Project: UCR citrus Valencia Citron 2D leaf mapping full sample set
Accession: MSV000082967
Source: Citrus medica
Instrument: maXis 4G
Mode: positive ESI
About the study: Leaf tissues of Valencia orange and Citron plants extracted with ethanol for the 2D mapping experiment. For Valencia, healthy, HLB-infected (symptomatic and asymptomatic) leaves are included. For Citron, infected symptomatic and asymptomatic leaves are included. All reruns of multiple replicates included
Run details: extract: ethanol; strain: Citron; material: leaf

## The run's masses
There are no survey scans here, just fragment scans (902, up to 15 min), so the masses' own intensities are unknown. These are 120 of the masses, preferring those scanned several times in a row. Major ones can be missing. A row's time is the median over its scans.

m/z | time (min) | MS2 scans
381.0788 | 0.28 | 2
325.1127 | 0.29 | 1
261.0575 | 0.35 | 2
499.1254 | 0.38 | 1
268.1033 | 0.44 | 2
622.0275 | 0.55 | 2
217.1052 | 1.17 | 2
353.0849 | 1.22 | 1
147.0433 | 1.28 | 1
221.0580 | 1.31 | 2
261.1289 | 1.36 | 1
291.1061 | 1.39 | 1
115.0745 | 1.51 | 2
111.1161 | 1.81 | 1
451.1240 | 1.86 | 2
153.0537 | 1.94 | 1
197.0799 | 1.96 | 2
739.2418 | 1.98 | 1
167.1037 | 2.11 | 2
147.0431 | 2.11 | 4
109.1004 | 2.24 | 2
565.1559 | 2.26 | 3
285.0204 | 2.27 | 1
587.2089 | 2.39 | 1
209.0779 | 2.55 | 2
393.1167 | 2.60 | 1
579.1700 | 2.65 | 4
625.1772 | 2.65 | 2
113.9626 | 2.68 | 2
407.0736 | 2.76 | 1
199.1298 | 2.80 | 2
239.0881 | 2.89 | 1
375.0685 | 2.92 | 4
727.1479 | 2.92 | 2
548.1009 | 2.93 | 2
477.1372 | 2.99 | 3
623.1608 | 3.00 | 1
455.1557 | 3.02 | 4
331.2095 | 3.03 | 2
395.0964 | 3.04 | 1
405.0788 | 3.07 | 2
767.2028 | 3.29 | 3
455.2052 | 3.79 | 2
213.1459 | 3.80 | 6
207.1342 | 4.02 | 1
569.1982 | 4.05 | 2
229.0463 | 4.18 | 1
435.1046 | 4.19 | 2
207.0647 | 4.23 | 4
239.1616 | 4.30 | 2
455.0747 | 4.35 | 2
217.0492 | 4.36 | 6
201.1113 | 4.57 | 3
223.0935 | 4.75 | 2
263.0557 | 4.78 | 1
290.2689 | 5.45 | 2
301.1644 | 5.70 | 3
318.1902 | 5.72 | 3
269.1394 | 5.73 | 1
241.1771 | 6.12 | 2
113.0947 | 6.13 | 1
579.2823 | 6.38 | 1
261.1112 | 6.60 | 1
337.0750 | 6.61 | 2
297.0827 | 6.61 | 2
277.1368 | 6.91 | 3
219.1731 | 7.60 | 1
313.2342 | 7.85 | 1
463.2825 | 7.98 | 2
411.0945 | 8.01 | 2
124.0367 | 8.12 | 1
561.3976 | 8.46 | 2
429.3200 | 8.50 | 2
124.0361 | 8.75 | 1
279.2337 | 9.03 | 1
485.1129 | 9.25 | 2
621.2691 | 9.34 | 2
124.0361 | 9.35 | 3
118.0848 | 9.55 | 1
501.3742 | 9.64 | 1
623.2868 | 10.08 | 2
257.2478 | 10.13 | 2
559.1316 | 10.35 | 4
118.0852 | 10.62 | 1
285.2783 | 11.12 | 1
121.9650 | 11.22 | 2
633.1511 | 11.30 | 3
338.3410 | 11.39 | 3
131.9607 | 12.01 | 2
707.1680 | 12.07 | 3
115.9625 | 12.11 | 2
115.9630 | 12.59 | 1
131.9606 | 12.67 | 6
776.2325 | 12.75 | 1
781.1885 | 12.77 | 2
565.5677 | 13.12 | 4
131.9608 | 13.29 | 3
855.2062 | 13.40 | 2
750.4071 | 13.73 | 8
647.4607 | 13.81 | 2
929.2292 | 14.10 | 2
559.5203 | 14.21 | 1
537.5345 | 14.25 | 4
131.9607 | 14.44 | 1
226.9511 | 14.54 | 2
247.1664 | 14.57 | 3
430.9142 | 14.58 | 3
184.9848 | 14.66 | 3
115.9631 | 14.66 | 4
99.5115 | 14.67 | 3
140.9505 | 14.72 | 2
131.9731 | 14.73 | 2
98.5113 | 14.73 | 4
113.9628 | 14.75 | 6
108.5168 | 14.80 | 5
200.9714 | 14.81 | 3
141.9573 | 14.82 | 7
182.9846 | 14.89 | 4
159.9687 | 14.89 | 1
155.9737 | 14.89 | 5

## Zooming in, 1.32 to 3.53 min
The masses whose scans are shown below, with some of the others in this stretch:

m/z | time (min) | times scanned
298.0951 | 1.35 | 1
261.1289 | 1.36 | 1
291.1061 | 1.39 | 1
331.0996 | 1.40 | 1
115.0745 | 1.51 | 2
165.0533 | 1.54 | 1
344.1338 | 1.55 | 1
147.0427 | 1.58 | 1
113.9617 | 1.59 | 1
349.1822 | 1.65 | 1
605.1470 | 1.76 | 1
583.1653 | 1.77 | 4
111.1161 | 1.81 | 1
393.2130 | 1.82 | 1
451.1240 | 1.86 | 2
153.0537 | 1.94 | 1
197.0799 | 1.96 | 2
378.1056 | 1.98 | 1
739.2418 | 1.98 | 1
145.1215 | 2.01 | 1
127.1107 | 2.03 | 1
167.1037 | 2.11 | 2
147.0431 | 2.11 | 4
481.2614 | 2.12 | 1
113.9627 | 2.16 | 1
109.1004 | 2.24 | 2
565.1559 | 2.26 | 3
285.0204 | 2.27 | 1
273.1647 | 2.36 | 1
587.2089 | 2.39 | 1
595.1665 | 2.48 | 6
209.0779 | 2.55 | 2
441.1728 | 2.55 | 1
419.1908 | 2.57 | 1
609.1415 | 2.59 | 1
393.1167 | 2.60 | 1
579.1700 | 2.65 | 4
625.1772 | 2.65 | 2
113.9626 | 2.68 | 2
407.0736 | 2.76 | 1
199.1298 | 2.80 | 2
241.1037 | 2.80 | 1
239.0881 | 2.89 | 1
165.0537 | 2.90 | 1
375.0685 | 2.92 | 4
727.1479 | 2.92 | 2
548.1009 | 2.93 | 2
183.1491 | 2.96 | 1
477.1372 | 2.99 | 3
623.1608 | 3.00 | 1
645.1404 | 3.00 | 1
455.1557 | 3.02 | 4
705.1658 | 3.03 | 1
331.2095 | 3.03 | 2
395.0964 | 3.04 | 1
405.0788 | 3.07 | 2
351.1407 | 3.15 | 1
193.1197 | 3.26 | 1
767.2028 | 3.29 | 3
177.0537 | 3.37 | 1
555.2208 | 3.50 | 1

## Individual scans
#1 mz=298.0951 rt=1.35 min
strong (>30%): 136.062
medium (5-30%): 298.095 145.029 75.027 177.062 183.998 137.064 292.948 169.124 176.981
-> [M+H]+ of C11H15N5O3S: 5'-methylthioadenosine, CSCC1OC(n2cnc3c(N)ncnc32)C(O)C1O. Estimated probability 0.90. Class: 5'-deoxyribonucleosides.
Possible structures for C11H15N5O3S [M+H]+ (probability): 5'-methylthioadenosine, CSCC1OC(n2cnc3c(N)ncnc32)C(O)C1O (90%) | not listed (10%)

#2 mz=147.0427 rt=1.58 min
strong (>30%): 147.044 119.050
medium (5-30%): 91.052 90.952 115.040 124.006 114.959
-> Ion formula probably C9H7O2+. This scan alone may not settle the call.

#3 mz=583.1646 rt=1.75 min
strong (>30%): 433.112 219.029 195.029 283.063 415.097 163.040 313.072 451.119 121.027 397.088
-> C26H31O15+; most likely C26H30O15 as [M+H]+. No structure assigned. Estimated probability 0.91.

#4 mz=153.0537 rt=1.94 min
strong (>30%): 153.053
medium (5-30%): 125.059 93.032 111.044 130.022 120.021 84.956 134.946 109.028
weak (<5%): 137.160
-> C8H9O3+; most likely C8H8O3 as [M+H]+. No structure assigned. Estimated probability 0.96.
Possible structures for C8H8O3 [M+H]+ (probability): Vanillin, COc1cc(C=O)ccc1O (48%) | 3-methoxy-6-oxocyclohexa-2,4-diene-1-carbaldehyde, COC1=CC(C=O)C(=O)C=C1 (6%) | 4-ethenyl-5-methoxycyclopent-4-ene-1,3-dione, C=CC1=C(OC)C(=O)CC1=O (3%) | not listed (43%)

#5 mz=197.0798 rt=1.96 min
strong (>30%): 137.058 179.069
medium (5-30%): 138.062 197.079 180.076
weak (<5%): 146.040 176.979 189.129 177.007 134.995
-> Ion formula C10H13O4+; adduct and structure open. This scan alone may not settle the call. Some main peaks are unassigned, so the spectrum may be mixed.

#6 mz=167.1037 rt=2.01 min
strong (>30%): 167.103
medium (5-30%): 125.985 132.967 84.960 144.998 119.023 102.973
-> Ion formula probably C8H16NaO2+. This scan alone may not settle the call.

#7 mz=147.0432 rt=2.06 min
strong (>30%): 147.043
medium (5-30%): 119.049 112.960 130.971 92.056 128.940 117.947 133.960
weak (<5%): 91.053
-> Ion formula probably C9H7O2+.

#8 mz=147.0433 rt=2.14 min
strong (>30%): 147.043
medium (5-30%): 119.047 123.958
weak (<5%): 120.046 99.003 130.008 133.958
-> Ion formula C9H7O2+; adduct and structure open. This scan alone may not settle the call.

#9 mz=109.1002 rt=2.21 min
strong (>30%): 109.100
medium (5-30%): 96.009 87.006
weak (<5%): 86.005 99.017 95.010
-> Ion formula probably C8H13+. This scan alone may not settle the call.

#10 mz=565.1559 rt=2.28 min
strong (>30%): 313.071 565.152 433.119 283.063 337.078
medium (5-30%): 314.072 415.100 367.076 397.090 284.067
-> Ion formula C26H29O14+; adduct and structure open.

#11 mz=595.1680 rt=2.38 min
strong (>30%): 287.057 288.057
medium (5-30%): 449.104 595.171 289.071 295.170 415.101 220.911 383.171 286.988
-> Ion formula C27H31O15+; adduct and structure open.

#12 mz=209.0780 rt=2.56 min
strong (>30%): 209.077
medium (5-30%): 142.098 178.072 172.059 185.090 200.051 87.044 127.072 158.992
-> Ion formula probably C9H14NaO4+. Another ion of the same compound would help confirm this.

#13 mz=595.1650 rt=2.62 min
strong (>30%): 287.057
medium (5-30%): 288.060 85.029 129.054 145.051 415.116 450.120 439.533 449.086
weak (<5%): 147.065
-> Ion formula C27H31O15+; adduct and structure open.

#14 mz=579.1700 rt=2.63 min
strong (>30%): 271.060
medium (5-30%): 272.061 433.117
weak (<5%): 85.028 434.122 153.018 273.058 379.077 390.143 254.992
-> Tentatively Isorhoifolin, CC1OC(OCC2OC(Oc3cc(O)c4c(=O)cc(-c5ccc(O)cc5)oc4c3)C(O)C(O)C2O)C(O)C(O)C1O or a related isomer (C27H30O14, [M+H]+). Estimated probability 0.65.

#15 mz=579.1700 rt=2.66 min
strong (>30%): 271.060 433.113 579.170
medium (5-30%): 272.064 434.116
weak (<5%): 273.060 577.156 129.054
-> Tentatively Isorhoifolin, CC1OC(OCC2OC(Oc3cc(O)c4c(=O)cc(-c5ccc(O)cc5)oc4c3)C(O)C(O)C2O)C(O)C(O)C1O or a related isomer (C27H30O14, [M+H]+). Estimated probability 0.67.

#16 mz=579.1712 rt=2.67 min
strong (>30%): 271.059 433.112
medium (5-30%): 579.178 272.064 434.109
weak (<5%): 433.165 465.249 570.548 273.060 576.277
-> Tentatively Isorhoifolin, CC1OC(OCC2OC(Oc3cc(O)c4c(=O)cc(-c5ccc(O)cc5)oc4c3)C(O)C(O)C2O)C(O)C(O)C1O or a related isomer (C27H30O14, [M+H]+). Estimated probability 0.65.

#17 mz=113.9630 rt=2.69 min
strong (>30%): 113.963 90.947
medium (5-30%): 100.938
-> Likely inorganic or metal-containing ion. This scan alone may not settle the call. Estimated probability 0.74.

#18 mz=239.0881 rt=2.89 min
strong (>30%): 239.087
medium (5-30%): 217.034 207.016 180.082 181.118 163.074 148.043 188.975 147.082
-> Ion formula C10H16NaO5+; adduct and structure open. Another ion of the same compound would help confirm this.

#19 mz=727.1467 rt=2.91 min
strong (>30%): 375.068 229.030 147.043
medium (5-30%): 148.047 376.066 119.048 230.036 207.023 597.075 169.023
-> Ion formula probably C32H32NaO18+. Estimated probability 0.84.

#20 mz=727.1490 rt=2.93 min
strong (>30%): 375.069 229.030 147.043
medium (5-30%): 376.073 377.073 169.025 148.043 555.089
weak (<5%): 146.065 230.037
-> Ion formula probably C32H32NaO18+. Estimated probability 0.84.

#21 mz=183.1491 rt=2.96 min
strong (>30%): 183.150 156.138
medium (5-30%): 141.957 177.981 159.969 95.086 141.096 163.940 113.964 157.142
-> C10H19N2O+; most likely C10H18N2O as [M+H]+. No structure assigned. Estimated probability 0.88.

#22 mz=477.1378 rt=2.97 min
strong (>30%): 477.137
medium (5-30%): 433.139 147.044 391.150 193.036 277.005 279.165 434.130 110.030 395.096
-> Ion formula C21H26NaO11+; adduct and structure open. Another ion of the same compound would help confirm this.

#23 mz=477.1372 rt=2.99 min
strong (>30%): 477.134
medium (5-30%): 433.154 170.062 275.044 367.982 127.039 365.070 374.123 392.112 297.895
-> Ion formula C21H26NaO11+; adduct and structure open. Another ion of the same compound would help confirm this.

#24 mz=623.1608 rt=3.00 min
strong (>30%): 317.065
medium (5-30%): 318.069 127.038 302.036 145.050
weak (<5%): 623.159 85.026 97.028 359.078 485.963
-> Tentatively COc1cc(-c2oc3cc(O)cc(O)c3c(=O)c2OC2OC(COC(=O)CC(C)(O)CC(=O)O)C(O)C(O)C2O)ccc1O or a related isomer (C28H30O16, [M+H]+). Estimated probability 0.54.

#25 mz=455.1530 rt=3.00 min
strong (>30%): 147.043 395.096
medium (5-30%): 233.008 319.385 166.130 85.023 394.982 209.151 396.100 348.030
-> Ion formula probably C21H27O11+. Estimated probability 0.80.

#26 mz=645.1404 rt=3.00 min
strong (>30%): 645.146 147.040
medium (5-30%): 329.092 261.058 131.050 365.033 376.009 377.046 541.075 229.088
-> Elutes with scan 24, and the two masses fit one molecule, C28H30O16, as [M+H]+ there and [M+Na]+ here. Tentatively COc1cc(-c2oc3cc(O)cc(O)c3c(=O)c2OC2OC(COC(=O)CC(C)(O)CC(=O)O)C(O)C(O)C2O)ccc1O or a related isomer (C28H30O16, [M+Na]+). This scan alone may not settle the call. Estimated probability 0.50.

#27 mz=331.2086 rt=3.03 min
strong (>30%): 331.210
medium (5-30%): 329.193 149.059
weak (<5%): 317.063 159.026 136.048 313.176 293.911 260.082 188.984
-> Ion formula probably C15H32NaO6+. Another ion of the same compound would help confirm this.

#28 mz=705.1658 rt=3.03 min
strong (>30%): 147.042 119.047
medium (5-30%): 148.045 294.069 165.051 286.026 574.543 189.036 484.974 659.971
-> Ion formula probably C30H34NaO18+. Another ion of the same compound would help confirm this. Estimated probability 0.84.

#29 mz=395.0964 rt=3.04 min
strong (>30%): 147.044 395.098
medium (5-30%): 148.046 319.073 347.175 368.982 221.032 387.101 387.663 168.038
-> C18H19O10+; most likely C18H20O11 as [M+H-H2O]+. No structure assigned. This scan alone may not settle the call. Estimated probability 0.78.

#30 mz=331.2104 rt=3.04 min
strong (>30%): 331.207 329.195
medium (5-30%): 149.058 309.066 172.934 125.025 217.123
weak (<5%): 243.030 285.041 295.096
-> Ion formula probably C15H32NaO6+. Another ion of the same compound would help confirm this.

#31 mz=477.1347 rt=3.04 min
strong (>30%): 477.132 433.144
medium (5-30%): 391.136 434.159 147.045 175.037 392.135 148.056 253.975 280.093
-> C21H26NaO11+; most likely C21H26O11 as [M+Na]+. No structure assigned. Another ion of the same compound would help confirm this. Estimated probability 0.80.

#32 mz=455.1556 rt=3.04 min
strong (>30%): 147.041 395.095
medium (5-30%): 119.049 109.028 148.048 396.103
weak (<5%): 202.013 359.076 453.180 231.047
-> Comes out with scan 31, and together they fit one molecule, C21H26O11, as [M+Na]+ there and [M+H]+ here. So this ion is probably C21H27O11+.

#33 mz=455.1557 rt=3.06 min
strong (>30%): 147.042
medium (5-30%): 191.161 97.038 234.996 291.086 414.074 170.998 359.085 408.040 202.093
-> Appears at about the same time as scan 31, and together they fit one molecule, C21H26O11, as [M+Na]+ there and [M+H]+ here. That would make the ion C21H27O11+.

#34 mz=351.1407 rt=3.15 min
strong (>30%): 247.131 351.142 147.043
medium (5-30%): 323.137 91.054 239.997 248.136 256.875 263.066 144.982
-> Ion formula probably C16H24NaO7+. Estimated probability 0.53.

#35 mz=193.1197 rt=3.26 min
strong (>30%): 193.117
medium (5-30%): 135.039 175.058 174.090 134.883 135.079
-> Ion formula probably C10H18NaO2+.

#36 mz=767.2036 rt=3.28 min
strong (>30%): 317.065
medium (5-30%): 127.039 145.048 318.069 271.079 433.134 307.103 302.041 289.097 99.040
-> C34H39O20+; most likely C34H38O20 as [M+H]+. No structure assigned. Estimated probability 0.84.
Possible structures for C34H38O20 [M+H]+ (probability): COc1cc(-c2oc3cc(O)cc(O)c3c(=O)c2OC2OC(COC(=O)CC(C)(O)CC(=O)O)C(O)C(O)C2OC2OC(C)C(=O)C(O)C2O)ccc1O (in silico) (11%) | not listed (89%)

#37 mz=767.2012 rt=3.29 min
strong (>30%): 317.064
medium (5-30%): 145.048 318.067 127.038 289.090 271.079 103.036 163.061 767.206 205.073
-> C34H39O20+; most likely C34H38O20 as [M+H]+. No structure assigned. Estimated probability 0.84.
Possible structures for C34H38O20 [M+H]+ (probability): COc1cc(-c2oc3cc(O)cc(O)c3c(=O)c2OC2OC(COC(=O)CC(C)(O)CC(=O)O)C(O)C(O)C2OC2OC(C)C(=O)C(O)C2O)ccc1O (in silico) (11%) | not listed (89%)

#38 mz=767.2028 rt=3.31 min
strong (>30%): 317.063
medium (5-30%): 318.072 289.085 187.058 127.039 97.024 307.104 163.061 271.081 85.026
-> C34H39O20+; most likely C34H38O20 as [M+H]+. No structure assigned. Estimated probability 0.81.
Possible structures for C34H38O20 [M+H]+ (probability): COc1cc(-c2oc3cc(O)cc(O)c3c(=O)c2OC2OC(COC(=O)CC(C)(O)CC(=O)O)C(O)C(O)C2OC2OC(C)C(=O)C(O)C2O)ccc1O (in silico) (11%) | not listed (89%)

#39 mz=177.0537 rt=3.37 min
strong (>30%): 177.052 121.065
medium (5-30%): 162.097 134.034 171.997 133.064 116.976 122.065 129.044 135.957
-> Neutral losses: CO2 to 133.064.

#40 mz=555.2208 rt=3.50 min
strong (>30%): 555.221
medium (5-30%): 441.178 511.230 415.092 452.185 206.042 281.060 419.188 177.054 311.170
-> Ion formula probably C28H36NaO10+. This scan alone may not settle the call. Estimated probability 0.75.

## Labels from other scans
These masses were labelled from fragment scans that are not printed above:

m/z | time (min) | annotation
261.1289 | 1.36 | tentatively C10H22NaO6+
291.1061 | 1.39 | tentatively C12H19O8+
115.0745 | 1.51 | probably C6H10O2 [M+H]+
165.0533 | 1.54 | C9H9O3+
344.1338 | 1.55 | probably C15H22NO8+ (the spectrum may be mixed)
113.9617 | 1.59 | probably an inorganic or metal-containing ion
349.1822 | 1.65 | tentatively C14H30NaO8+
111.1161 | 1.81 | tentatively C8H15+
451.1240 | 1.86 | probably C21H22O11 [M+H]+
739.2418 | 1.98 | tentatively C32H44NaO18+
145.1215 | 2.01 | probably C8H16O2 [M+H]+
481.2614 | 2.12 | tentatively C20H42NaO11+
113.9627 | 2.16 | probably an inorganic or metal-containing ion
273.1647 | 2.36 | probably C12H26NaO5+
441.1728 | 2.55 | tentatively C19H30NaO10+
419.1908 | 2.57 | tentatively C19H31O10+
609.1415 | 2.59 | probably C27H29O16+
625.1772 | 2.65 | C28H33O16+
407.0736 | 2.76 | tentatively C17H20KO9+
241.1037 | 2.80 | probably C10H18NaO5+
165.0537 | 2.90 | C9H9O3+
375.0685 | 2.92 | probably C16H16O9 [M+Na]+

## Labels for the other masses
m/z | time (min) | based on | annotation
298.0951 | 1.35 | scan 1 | 5'-methylthioadenosine, C11H15N5O3S [M+H]+
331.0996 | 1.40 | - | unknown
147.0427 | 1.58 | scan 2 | tentatively C9H7O2+
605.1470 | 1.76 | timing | probably [M+Na]+ of the molecule that gives 583.1653 (C26H30O15)
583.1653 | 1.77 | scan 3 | probably C26H30O15 [M+H]+
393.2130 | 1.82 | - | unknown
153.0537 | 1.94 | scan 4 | probably C8H8O3 [M+H]+
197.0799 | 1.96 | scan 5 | probably C10H13O4+ (the spectrum may be mixed)
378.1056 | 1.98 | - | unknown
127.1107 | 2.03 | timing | probably [M+H-H2O]+ of the molecule that gives 145.1215 (C8H16O2)
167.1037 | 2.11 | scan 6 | tentatively C8H16NaO2+
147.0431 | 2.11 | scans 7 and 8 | tentatively C9H7O2+
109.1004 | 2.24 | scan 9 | tentatively C8H13+
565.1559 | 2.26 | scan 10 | probably C26H29O14+
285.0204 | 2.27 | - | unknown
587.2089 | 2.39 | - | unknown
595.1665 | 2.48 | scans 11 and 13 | probably C27H31O15+
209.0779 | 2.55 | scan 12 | tentatively C9H14NaO4+
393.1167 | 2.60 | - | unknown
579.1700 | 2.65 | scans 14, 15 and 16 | tentatively Isorhoifolin or an isomer, C27H30O14 [M+H]+
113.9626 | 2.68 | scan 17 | probably an inorganic or metal-containing ion
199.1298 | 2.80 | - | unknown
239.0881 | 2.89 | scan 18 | probably C10H16NaO5+
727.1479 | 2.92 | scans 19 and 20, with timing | probably [2M+Na]+ of the molecule that gives 375.0685 (C16H16O9)
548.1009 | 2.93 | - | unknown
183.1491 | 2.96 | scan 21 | probably C10H18N2O [M+H]+
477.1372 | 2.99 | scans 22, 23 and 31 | probably C21H26O11 [M+Na]+
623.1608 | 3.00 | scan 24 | tentatively COc1cc(-c2oc3cc(O)cc(O)c3c(=O)c2OC2OC(COC(=O)CC(C)(O)CC(=O)O)C(O)C(O)C2O)ccc1O or an isomer, C28H30O16 [M+H]+
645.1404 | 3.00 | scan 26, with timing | probably [M+Na]+ of the molecule that gives 623.1608 (C28H30O16)
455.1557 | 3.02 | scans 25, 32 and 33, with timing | probably [M+H]+ of the molecule that gives 477.1372 (C21H26O11)
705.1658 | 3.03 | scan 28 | tentatively C30H34NaO18+
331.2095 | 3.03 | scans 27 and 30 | tentatively C15H32NaO6+
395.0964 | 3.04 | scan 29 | probably C18H20O11 [M+H-H2O]+
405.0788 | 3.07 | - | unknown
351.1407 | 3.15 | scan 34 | tentatively C16H24NaO7+
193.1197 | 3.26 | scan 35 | tentatively C10H18NaO2+
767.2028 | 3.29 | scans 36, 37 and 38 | probably C34H38O20 [M+H]+
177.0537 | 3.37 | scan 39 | unknown
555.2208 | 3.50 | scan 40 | tentatively C28H36NaO10+

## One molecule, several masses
- At 1.77 min, 2 masses probably come from one molecule, C26H30O15: 583.1653 [M+H]+ and 605.1470 [M+Na]+.
- At 2.01 min, 2 masses probably come from one molecule, C8H16O2: 145.1215 [M+H]+ and 127.1107 [M+H-H2O]+.
- At 2.92 min, 2 masses probably come from one molecule, C16H16O9: 375.0685 [M+Na]+ and 727.1479 [2M+Na]+.
- At 2.99 min, 2 masses probably come from one molecule, C21H26O11: 477.1372 [M+Na]+ and 455.1557 [M+H]+.
- At 3.00 min, 2 masses probably come from one molecule, tentatively COc1cc(-c2oc3cc(O)cc(O)c3c(=O)c2OC2OC(COC(=O)CC(C)(O)CC(=O)O)C(O)C(O)C2O)ccc1O or an isomer (C28H30O16): 623.1608 [M+H]+ and 645.1404 [M+Na]+.